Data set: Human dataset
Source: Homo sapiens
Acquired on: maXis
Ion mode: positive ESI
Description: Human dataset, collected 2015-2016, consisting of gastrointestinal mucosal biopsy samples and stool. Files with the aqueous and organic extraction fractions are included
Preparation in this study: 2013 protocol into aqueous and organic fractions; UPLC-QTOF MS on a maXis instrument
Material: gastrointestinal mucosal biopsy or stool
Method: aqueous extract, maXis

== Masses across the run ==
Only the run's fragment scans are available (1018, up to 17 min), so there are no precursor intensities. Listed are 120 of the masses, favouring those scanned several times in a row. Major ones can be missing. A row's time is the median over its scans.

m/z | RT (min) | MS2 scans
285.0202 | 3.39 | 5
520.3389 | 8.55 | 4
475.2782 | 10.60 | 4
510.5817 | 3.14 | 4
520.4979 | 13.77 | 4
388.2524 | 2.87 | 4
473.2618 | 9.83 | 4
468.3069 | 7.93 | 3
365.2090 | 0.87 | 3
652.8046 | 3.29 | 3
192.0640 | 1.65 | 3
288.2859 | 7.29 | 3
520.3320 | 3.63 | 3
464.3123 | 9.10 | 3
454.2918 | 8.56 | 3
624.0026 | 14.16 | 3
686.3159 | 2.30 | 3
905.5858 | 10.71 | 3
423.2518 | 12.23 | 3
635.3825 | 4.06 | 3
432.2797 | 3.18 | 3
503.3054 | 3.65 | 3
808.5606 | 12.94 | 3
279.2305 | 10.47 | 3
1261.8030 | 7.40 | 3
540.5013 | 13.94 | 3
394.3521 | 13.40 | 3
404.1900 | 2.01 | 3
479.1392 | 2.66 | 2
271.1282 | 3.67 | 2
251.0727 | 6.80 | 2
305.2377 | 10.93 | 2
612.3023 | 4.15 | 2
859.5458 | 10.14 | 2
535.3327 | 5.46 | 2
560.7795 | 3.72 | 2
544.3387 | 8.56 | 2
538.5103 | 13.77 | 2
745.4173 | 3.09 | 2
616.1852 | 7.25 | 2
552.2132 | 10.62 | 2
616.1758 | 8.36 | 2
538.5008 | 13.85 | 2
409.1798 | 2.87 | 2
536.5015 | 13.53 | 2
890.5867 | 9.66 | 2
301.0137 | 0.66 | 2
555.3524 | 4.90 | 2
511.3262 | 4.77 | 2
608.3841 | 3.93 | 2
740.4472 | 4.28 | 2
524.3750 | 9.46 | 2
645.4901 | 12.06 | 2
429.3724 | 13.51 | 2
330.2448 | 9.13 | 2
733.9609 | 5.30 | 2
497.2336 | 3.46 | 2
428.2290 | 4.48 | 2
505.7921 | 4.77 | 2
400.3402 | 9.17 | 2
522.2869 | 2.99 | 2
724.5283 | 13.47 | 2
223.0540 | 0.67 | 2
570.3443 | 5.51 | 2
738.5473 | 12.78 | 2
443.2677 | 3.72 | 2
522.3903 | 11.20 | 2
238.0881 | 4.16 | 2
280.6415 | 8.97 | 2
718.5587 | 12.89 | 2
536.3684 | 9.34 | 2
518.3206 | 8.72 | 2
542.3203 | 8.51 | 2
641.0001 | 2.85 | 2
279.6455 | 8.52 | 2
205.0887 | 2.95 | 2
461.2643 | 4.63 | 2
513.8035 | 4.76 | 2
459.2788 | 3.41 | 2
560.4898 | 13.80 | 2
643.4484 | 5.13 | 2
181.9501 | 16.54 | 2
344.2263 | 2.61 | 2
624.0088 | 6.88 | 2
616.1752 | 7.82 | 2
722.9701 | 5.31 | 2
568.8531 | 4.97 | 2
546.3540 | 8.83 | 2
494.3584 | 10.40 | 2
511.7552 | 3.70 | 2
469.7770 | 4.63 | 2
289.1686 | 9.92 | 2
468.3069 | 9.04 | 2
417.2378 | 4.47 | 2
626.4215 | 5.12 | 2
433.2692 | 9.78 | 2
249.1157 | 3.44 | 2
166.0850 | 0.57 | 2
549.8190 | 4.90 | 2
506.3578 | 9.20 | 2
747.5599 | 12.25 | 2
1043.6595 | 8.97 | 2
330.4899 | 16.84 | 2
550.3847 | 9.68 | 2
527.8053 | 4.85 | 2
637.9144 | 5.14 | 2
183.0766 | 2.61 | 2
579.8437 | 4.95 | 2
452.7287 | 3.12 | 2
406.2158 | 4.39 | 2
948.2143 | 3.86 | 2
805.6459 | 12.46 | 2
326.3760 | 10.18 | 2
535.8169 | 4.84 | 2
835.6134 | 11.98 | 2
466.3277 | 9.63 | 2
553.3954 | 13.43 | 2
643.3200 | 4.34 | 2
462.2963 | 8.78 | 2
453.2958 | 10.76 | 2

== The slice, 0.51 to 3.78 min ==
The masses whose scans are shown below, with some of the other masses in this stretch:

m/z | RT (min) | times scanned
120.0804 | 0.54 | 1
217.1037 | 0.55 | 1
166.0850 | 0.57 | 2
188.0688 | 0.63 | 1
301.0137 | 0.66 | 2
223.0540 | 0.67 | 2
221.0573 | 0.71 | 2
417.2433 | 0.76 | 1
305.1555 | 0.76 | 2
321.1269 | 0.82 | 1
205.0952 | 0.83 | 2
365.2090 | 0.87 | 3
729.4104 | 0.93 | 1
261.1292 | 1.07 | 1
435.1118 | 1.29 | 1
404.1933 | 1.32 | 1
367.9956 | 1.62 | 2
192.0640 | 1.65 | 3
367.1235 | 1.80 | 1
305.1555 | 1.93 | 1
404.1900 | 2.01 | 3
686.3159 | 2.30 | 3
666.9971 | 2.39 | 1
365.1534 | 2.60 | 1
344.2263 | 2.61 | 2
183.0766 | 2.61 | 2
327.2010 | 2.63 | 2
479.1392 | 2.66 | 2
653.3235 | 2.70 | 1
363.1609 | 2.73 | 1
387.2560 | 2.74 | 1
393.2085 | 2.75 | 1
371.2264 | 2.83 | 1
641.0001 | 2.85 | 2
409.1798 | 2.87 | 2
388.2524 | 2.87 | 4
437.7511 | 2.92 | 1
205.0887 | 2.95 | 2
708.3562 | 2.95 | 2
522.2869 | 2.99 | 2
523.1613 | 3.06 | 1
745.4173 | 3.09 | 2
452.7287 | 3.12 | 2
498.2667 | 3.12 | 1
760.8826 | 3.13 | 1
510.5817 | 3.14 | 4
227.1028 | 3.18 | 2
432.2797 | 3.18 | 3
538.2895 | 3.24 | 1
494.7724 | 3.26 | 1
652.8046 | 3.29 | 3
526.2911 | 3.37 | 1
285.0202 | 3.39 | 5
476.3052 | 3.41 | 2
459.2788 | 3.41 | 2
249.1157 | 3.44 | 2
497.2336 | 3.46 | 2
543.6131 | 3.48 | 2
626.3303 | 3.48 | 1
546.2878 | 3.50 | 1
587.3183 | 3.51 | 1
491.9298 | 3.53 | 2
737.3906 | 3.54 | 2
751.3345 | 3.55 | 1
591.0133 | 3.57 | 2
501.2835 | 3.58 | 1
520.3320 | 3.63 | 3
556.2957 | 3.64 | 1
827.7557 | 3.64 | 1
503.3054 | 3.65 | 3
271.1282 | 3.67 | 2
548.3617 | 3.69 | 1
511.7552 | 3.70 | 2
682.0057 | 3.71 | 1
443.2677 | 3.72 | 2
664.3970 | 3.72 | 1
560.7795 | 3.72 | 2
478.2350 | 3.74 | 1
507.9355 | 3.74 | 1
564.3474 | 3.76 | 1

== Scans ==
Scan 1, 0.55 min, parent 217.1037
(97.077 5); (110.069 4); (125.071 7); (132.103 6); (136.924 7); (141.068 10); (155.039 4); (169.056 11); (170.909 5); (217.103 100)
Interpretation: Unassigned.

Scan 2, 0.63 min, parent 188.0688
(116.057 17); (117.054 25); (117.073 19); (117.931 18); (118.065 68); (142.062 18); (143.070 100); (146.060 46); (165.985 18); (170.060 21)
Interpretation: Best ion formula, uncertain: C11H10NO2+. Much of the strong signal is not assigned to this ion.

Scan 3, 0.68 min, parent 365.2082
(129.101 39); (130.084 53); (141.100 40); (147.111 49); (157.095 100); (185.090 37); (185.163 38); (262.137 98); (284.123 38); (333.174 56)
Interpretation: Low-mass fragments fit 147.111 C6H15N2O2+.

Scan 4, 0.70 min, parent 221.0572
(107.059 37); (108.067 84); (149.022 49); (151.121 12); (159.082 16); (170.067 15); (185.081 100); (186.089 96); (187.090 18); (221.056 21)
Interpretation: Likely formula C10H9ClN4 ([M+H]+, ion C10H10ClN4+). This scan alone may not settle the call.
Annotated peaks: 107.059: C6H7N2+ (loss of C4H3ClN2); 185.081: C10H9N4+ (loss of HCl)

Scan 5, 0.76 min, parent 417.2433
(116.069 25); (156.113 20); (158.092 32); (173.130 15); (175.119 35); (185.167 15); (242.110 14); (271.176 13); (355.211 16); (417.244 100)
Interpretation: Likely formula C17H32N6O6 ([M+H]+, ion C17H33N6O6+). Likely class: Polypeptides. This scan alone may not settle the call.
Annotated peaks: 116.069: C5H10NO2+; 156.113: C7H14N3O+; 158.092: C6H12N3O2+; 173.130: C13H17+; 242.110: C5H16N5O6+ (loss of C12H17N); 271.176: C12H23N4O3+ (loss of C5H10N2O3); 417.244: C17H33N6O6+ precursor

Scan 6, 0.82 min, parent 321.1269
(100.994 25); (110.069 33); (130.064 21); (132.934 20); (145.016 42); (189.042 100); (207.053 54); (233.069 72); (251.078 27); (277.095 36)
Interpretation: No annotation.

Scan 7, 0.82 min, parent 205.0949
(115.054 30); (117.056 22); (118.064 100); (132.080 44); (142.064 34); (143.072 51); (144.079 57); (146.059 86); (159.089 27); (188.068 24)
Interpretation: [M+H]+ of C11H12N2O2, probably Tryptophan, NC(Cc1c[nH]c2ccccc12)C(=O)O. Likely class: Indoles and derivatives.
Structure candidates for C11H12N2O2 [M+H]+, most likely first: Tryptophan, NC(Cc1c[nH]c2ccccc12)C(=O)O, p=71%; other, p=29%
Annotated peaks: 115.054: C9H7+ (loss of C2H6N2O2); 118.064: C8H8N+ from *c1c[nH]c2ccccc12; 132.080: C9H10N+ from *Cc1c[nH]c2ccccc12; 142.064: C10H8N+ (loss of CH5NO2); 144.079: C10H10N+ (loss of CH3NO2); 146.059: C9H8NO+ (loss of C2H5NO)

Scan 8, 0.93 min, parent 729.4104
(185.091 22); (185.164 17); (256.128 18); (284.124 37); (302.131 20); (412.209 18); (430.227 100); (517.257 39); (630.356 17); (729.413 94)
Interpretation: Likely formula C32H56N8O11 ([M+H]+, ion C32H57N8O11+). This scan alone may not settle the call.
Annotated peaks: 185.091: C8H13N2O3+; 185.164: C10H21N2O+; 412.209: C13H30N7O8+; 729.413: C32H57N8O11+ precursor

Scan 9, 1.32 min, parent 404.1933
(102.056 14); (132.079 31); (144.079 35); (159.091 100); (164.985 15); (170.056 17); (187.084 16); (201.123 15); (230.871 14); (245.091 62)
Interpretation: Likely formula C19H25N5O5 ([M+H]+, ion C19H26N5O5+). This scan alone may not settle the call.
Structure candidates for C19H25N5O5 [M+H]+, most likely first: CC(N)C(=O)NC(C)C(=O)NC(Cc1c[nH]c2ccccc12)C(=O)NCC(=O)O (in silico), p=16%; other, p=84%
Annotated peaks: 102.056: C4H8NO2+; 132.079: C9H10N+; 159.091: C10H11N2+; 170.056: C6H8N3O3+; 201.123: C9H17N2O3+; 245.091: C13H13N2O3+ (loss of C6H13N3O2)

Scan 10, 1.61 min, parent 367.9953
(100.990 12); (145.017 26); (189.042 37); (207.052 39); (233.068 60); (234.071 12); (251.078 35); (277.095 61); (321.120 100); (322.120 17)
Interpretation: Not annotated.

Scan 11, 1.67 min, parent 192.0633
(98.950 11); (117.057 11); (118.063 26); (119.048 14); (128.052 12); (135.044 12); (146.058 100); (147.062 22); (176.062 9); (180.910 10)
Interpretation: [M+H]+ of C10H9NO3; best candidate, uncertain: 5-hydroxyindole-3-acetic acid, O=C(O)Cc1c[nH]c2ccc(O)cc12. Likely class: Indoles and derivatives. This scan alone may not settle the call.
Structure candidates for C10H9NO3 [M+H]+, most likely first: 5-hydroxyindole-3-acetic acid, O=C(O)Cc1c[nH]c2ccc(O)cc12, p=59%; other, p=41%
Annotated peaks: 119.048: C8H7O+ (loss of C2H3NO2); 135.044: C8H7O2+ (loss of C2H3NO); 146.058: C9H8NO+ (loss of CH2O2)

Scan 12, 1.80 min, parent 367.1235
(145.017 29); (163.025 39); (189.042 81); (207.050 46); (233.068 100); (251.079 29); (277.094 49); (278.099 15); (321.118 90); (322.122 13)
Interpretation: Losses from the precursor: CH2O2 to 321.118. Ranked ion formulas (unconfirmed): C18H18F3N2O3+, score 0.15.

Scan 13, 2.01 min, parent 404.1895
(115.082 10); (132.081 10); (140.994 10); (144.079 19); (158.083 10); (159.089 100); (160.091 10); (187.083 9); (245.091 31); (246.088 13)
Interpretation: Best ion formula, uncertain: C19H26N5O5+. This scan alone may not settle the call.
Annotated peaks: 132.081: C9H10N+; 144.079: C10H10N+; 245.091: C13H13N2O3+ (loss of C6H13N3O2); 246.088: C17H12NO+

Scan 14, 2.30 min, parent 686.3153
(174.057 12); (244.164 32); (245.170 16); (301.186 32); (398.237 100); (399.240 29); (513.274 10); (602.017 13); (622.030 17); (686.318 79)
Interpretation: Likely formula C29H47N7O10S ([M+H]+, ion C29H48N7O10S+). This scan alone may not settle the call.
Structure candidates for C29H47N7O10S [M+H]+, most likely first: CSCCC(NC(C)=O)C(=O)NC(CC(=O)O)C(=O)N1CCCC1C(=O)NCC(=O)N1CCCC1C(=O)NC(CCCCN)C(=O)O (in silico), p=17%; other, p=83%
Annotated peaks: 174.057: C7H12NO2S+; 244.164: C11H22N3O3+; 245.170: C9H21N6O2+; 301.186: C13H25N4O4+; 686.318: C29H48N7O10S+ precursor

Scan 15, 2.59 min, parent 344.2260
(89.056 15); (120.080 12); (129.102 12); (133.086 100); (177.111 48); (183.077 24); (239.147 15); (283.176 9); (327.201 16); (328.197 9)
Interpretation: heptaethylene glycol, OCCOCCOCCOCCOCCOCCOCCO; C14H30O8, [M+NH4]+. No standard was run.
Structure candidates for C14H30O8 [M+NH4]+, most likely first: heptaethylene glycol, OCCOCCOCCOCCOCCOCCOCCO, p=100%; other, p=0%
Annotated peaks: 133.086: C6H13O3+ from *CCOCCOCCO; 177.111: C8H17O4+ from *CCOCCOCCOCCO; 239.147: C10H23O6+ from *OCCOCCOCCOCCOCCO; 283.176: C12H27O7+ from *OCCOCCOCCOCCOCCOCCO; 327.201: C14H31O8+ (loss of NH3); 328.197: C13H30NO8+ (loss of CH4)

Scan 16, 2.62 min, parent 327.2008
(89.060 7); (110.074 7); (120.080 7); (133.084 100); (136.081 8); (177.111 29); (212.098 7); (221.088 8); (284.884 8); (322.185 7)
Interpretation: Elutes with scan 15, and the two masses fit one molecule, C14H30O8, as [M+NH4]+ there and [M+H]+ here. [M+H]+ of C14H30O8; best candidate, uncertain: heptaethylene glycol, OCCOCCOCCOCCOCCOCCOCCO. Likely class: Organooxygen compounds.
Structure candidates for C14H30O8 [M+H]+, most likely first: heptaethylene glycol, OCCOCCOCCOCCOCCOCCOCCO, p=58%; other, p=42%
Annotated peaks: 89.060: C4H9O2+; 133.084: C6H13O3+ (loss of C8H18O5); 177.111: C8H17O4+ (loss of C6H14O4)

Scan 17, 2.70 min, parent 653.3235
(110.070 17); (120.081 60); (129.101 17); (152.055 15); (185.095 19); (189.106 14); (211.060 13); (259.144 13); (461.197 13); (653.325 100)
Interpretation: Low-mass fragments fit 120.081 C8H10N+. Possible markers: 120.081 (phenylalanine immonium).

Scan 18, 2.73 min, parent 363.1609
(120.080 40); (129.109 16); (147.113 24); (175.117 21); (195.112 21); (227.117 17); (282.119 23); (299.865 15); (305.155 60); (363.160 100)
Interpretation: Low-mass fragments fit 120.080 C8H10N+. Possible markers: 120.080 (phenylalanine immonium).

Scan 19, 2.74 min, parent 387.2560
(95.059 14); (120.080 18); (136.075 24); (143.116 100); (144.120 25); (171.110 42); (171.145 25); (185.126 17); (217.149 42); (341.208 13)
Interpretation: Best ion formula, uncertain: C18H35N4O5+. This scan alone may not settle the call.
Annotated peaks: 95.059: C5H7N2+; 120.080: C8H10N+; 136.075: C8H10NO+; 143.116: C7H15N2O+; 171.110: C8H15N2O2+

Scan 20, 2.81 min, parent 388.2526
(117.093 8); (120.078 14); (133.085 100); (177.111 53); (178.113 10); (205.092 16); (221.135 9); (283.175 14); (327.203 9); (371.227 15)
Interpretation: [M+NH4]+ of C16H34O9, probably Octaethylene glycol, OCCOCCOCCOCCOCCOCCOCCOCCO.
Structure candidates for C16H34O9 [M+NH4]+, most likely first: Octaethylene glycol, OCCOCCOCCOCCOCCOCCOCCOCCO, p=85%; other, p=15%
Annotated peaks: 133.085: C6H13O3+ from *CCOCCOCCO; 177.111: C8H17O4+ from *CCOCCOCCOCCO; 283.175: C12H27O7+ from *OCCOCCOCCOCCOCCOCCO; 371.227: C16H35O9+ (loss of NH3)

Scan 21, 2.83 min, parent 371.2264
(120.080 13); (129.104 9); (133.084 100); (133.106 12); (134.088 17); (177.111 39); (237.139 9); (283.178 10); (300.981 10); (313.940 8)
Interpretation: Appears at about the same time as scan 20, and together they fit one molecule, C16H34O9, as [M+NH4]+ there and [M+H]+ here. Going by this scan only: Low-mass fragments fit 120.080 C8H10N+.

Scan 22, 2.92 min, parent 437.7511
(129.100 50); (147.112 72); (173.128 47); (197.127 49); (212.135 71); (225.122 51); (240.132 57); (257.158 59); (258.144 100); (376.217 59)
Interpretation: No annotation.

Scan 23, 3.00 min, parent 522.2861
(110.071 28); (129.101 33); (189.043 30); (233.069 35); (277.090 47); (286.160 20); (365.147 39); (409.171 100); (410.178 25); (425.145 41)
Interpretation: No confident match or formula.

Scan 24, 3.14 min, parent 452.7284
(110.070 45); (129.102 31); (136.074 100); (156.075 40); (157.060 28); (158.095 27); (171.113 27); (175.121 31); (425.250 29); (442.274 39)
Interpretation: Low-mass fragments fit 158.095 C11H12N+.

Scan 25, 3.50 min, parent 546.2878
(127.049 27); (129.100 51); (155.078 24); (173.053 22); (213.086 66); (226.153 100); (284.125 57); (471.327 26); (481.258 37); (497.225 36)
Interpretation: Unknown.

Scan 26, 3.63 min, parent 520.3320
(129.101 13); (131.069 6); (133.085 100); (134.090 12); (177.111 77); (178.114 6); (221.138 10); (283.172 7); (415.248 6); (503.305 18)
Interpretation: [M+NH4]+ of C22H46O12, probably undecaethylene glycol, OCCOCCOCCOCCOCCOCCOCCOCCOCCOCCOCCO.
Structure candidates for C22H46O12 [M+NH4]+, most likely first: undecaethylene glycol, OCCOCCOCCOCCOCCOCCOCCOCCOCCOCCOCCO, p=87%; other, p=13%
Annotated peaks: 131.069: C6H11O3+; 133.085: C6H13O3+ from *CCOCCOCCO; 177.111: C8H17O4+ from *CCOCCOCCOCCO; 221.138: C10H21O5+ from *CCOCCOCCOCCOCCO; 283.172: C12H27O7+ from *OCCOCCOCCOCCOCCOCCO; 415.248: C18H39O10+ from *OCCOCCOCCOCCOCCOCCOCCOCCOCCO; 503.305: C22H47O12+ (loss of NH3)

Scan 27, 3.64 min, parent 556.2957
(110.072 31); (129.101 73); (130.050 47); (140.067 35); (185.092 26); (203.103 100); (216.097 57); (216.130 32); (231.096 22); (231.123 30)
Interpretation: Low-mass fragments fit 130.050 C5H8NO3+.

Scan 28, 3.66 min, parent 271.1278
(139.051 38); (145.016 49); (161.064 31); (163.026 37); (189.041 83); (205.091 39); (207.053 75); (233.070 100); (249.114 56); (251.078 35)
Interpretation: Probably not a sample metabolite as such: calcium adduct ion, CaC9H24N2O3Na+.

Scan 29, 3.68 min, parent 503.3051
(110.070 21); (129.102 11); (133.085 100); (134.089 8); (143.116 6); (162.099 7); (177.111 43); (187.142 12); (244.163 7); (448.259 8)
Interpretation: Appears at about the same time as scan 26, and the two masses fit one molecule, C22H46O12, as [M+NH4]+ there and [M+H]+ here. Going by this scan only: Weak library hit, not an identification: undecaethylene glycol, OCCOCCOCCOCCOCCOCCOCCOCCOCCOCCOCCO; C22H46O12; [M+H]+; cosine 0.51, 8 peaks.

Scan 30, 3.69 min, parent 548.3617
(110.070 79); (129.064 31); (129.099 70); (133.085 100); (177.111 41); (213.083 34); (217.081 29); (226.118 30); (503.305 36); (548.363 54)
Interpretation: Best ion formula, uncertain: C24H54NO12+. This spectrum alone may not be enough to confirm it.

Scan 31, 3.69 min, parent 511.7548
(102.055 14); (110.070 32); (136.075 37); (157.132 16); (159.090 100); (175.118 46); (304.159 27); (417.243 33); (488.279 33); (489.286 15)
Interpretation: Low-mass fragments fit 102.055 C4H8NO2+.

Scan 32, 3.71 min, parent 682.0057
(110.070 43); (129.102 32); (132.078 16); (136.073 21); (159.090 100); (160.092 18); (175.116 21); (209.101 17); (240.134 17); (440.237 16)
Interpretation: No confident match or formula.

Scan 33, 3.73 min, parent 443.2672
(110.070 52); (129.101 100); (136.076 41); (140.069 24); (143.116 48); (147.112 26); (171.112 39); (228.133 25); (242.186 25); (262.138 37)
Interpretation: Low-mass fragments fit 136.076 C8H10NO+. Possible markers: 136.076 (tyrosine immonium).

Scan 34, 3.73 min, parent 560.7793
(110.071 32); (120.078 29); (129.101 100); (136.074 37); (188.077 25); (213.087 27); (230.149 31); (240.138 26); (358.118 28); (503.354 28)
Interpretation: No confident match or formula.

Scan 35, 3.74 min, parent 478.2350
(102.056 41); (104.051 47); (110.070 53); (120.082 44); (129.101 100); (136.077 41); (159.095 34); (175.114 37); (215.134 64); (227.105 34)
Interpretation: Low-mass fragments fit 102.056 C4H8NO2+.

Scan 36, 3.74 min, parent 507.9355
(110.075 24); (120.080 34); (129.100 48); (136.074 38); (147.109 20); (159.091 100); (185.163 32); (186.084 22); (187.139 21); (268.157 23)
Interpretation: Low-mass fragments fit 120.080 C8H10N+. Possible markers: 120.080 (phenylalanine immonium).

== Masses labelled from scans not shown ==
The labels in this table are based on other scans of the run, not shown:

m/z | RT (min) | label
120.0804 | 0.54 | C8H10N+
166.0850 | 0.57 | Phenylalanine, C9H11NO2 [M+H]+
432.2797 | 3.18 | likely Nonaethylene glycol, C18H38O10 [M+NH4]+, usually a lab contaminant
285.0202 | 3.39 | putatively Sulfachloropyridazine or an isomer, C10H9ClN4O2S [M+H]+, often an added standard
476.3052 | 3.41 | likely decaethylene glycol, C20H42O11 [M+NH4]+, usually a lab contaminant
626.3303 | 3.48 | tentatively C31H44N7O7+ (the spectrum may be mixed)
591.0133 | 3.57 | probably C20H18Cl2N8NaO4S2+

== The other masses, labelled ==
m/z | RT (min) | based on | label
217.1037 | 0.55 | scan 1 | unassigned
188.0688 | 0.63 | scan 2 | tentatively C11H10NO2+ (the spectrum may be mixed)
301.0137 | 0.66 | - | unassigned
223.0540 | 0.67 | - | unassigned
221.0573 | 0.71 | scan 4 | probably C10H9ClN4 [M+H]+
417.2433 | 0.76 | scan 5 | probably C17H32N6O6 [M+H]+
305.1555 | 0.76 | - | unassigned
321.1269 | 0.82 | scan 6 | unassigned
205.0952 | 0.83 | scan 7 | likely Tryptophan, C11H12N2O2 [M+H]+
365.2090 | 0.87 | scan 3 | unassigned
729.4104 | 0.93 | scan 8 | probably C32H56N8O11 [M+H]+
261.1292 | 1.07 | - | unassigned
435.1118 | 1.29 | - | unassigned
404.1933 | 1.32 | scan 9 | probably C19H25N5O5 [M+H]+
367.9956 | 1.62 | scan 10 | unassigned
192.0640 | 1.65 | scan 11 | tentatively 5-hydroxyindole-3-acetic acid, C10H9NO3 [M+H]+
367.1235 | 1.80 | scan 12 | unassigned
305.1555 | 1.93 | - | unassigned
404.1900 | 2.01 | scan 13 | tentatively C19H26N5O5+
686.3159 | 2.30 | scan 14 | probably C29H47N7O10S [M+H]+
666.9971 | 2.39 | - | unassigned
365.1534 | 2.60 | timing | probably [M+K]+ of the molecule that gives 344.2263 (heptaethylene glycol), usually a lab contaminant
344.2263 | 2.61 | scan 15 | heptaethylene glycol, C14H30O8 [M+NH4]+, usually a lab contaminant
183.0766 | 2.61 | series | likely an ethoxylated polymer, in a series with steps of C2H4O
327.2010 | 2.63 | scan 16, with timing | probably [M+H]+ of the molecule that gives 344.2263 (heptaethylene glycol), usually a lab contaminant
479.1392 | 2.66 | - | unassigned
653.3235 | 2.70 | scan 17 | unassigned
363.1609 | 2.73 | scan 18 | unassigned
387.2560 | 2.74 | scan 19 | tentatively C18H35N4O5+
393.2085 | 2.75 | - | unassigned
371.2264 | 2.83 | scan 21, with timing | probably [M+H]+ of the molecule that gives 388.2524 (likely Octaethylene glycol), usually a lab contaminant
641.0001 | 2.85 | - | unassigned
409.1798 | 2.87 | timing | probably [M+K]+ of the molecule that gives 388.2524 (likely Octaethylene glycol), usually a lab contaminant
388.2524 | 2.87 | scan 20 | likely Octaethylene glycol, C16H34O9 [M+NH4]+, usually a lab contaminant
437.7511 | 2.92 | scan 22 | unassigned
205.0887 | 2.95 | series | likely an ethoxylated polymer, in a series with steps of C2H4O
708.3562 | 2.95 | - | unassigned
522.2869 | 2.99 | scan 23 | unassigned
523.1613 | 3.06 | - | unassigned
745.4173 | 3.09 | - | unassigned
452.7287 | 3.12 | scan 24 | unassigned
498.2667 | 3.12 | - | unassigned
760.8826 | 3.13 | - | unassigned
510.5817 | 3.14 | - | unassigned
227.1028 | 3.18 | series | likely an ethoxylated polymer, in a series with steps of C2H4O
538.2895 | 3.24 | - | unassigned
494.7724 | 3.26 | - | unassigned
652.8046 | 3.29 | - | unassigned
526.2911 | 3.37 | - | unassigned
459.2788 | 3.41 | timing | probably [M+H]+ of the molecule that gives 476.3052 (likely decaethylene glycol), usually a lab contaminant
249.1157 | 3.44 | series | likely an ethoxylated polymer, in a series with steps of C2H4O
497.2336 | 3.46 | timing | probably [M+K]+ of the molecule that gives 476.3052 (likely decaethylene glycol), usually a lab contaminant
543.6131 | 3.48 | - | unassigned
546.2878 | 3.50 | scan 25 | unassigned
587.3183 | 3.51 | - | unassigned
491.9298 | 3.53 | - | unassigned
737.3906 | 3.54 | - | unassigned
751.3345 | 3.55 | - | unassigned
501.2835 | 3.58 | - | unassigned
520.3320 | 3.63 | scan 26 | likely undecaethylene glycol, C22H46O12 [M+NH4]+, usually a lab contaminant
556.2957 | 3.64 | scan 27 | unassigned
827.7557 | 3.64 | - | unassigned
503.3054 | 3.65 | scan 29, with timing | probably [M+H]+ of the molecule that gives 520.3320 (likely undecaethylene glycol), usually a lab contaminant
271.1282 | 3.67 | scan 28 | probably a calcium adduct ion, in a PEG-type series, so probably a contaminant
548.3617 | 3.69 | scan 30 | tentatively C24H54NO12+
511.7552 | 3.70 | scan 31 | unassigned
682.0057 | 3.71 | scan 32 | unassigned
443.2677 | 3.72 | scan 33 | unassigned
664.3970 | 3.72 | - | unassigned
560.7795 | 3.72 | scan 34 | unassigned
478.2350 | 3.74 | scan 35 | unassigned
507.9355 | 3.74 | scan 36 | unassigned
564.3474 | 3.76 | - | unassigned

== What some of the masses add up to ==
- At 2.61 min, 3 masses probably come from one molecule, heptaethylene glycol (C14H30O8), usually a lab contaminant: 344.2263 [M+NH4]+, 327.2010 [M+H]+ and 365.1534 [M+K]+.
- At 2.87 min, 3 masses probably come from one molecule, likely Octaethylene glycol (C16H34O9), usually a lab contaminant: 388.2524 [M+NH4]+, 371.2264 [M+H]+ and 409.1798 [M+K]+.
- At 3.41 min, 3 masses probably come from one molecule, likely decaethylene glycol (C20H42O11), usually a lab contaminant: 476.3052 [M+NH4]+, 459.2788 [M+H]+ and 497.2336 [M+K]+.
- At 3.63 min, 2 masses probably come from one molecule, likely undecaethylene glycol (C22H46O12), usually a lab contaminant: 520.3320 [M+NH4]+ and 503.3054 [M+H]+.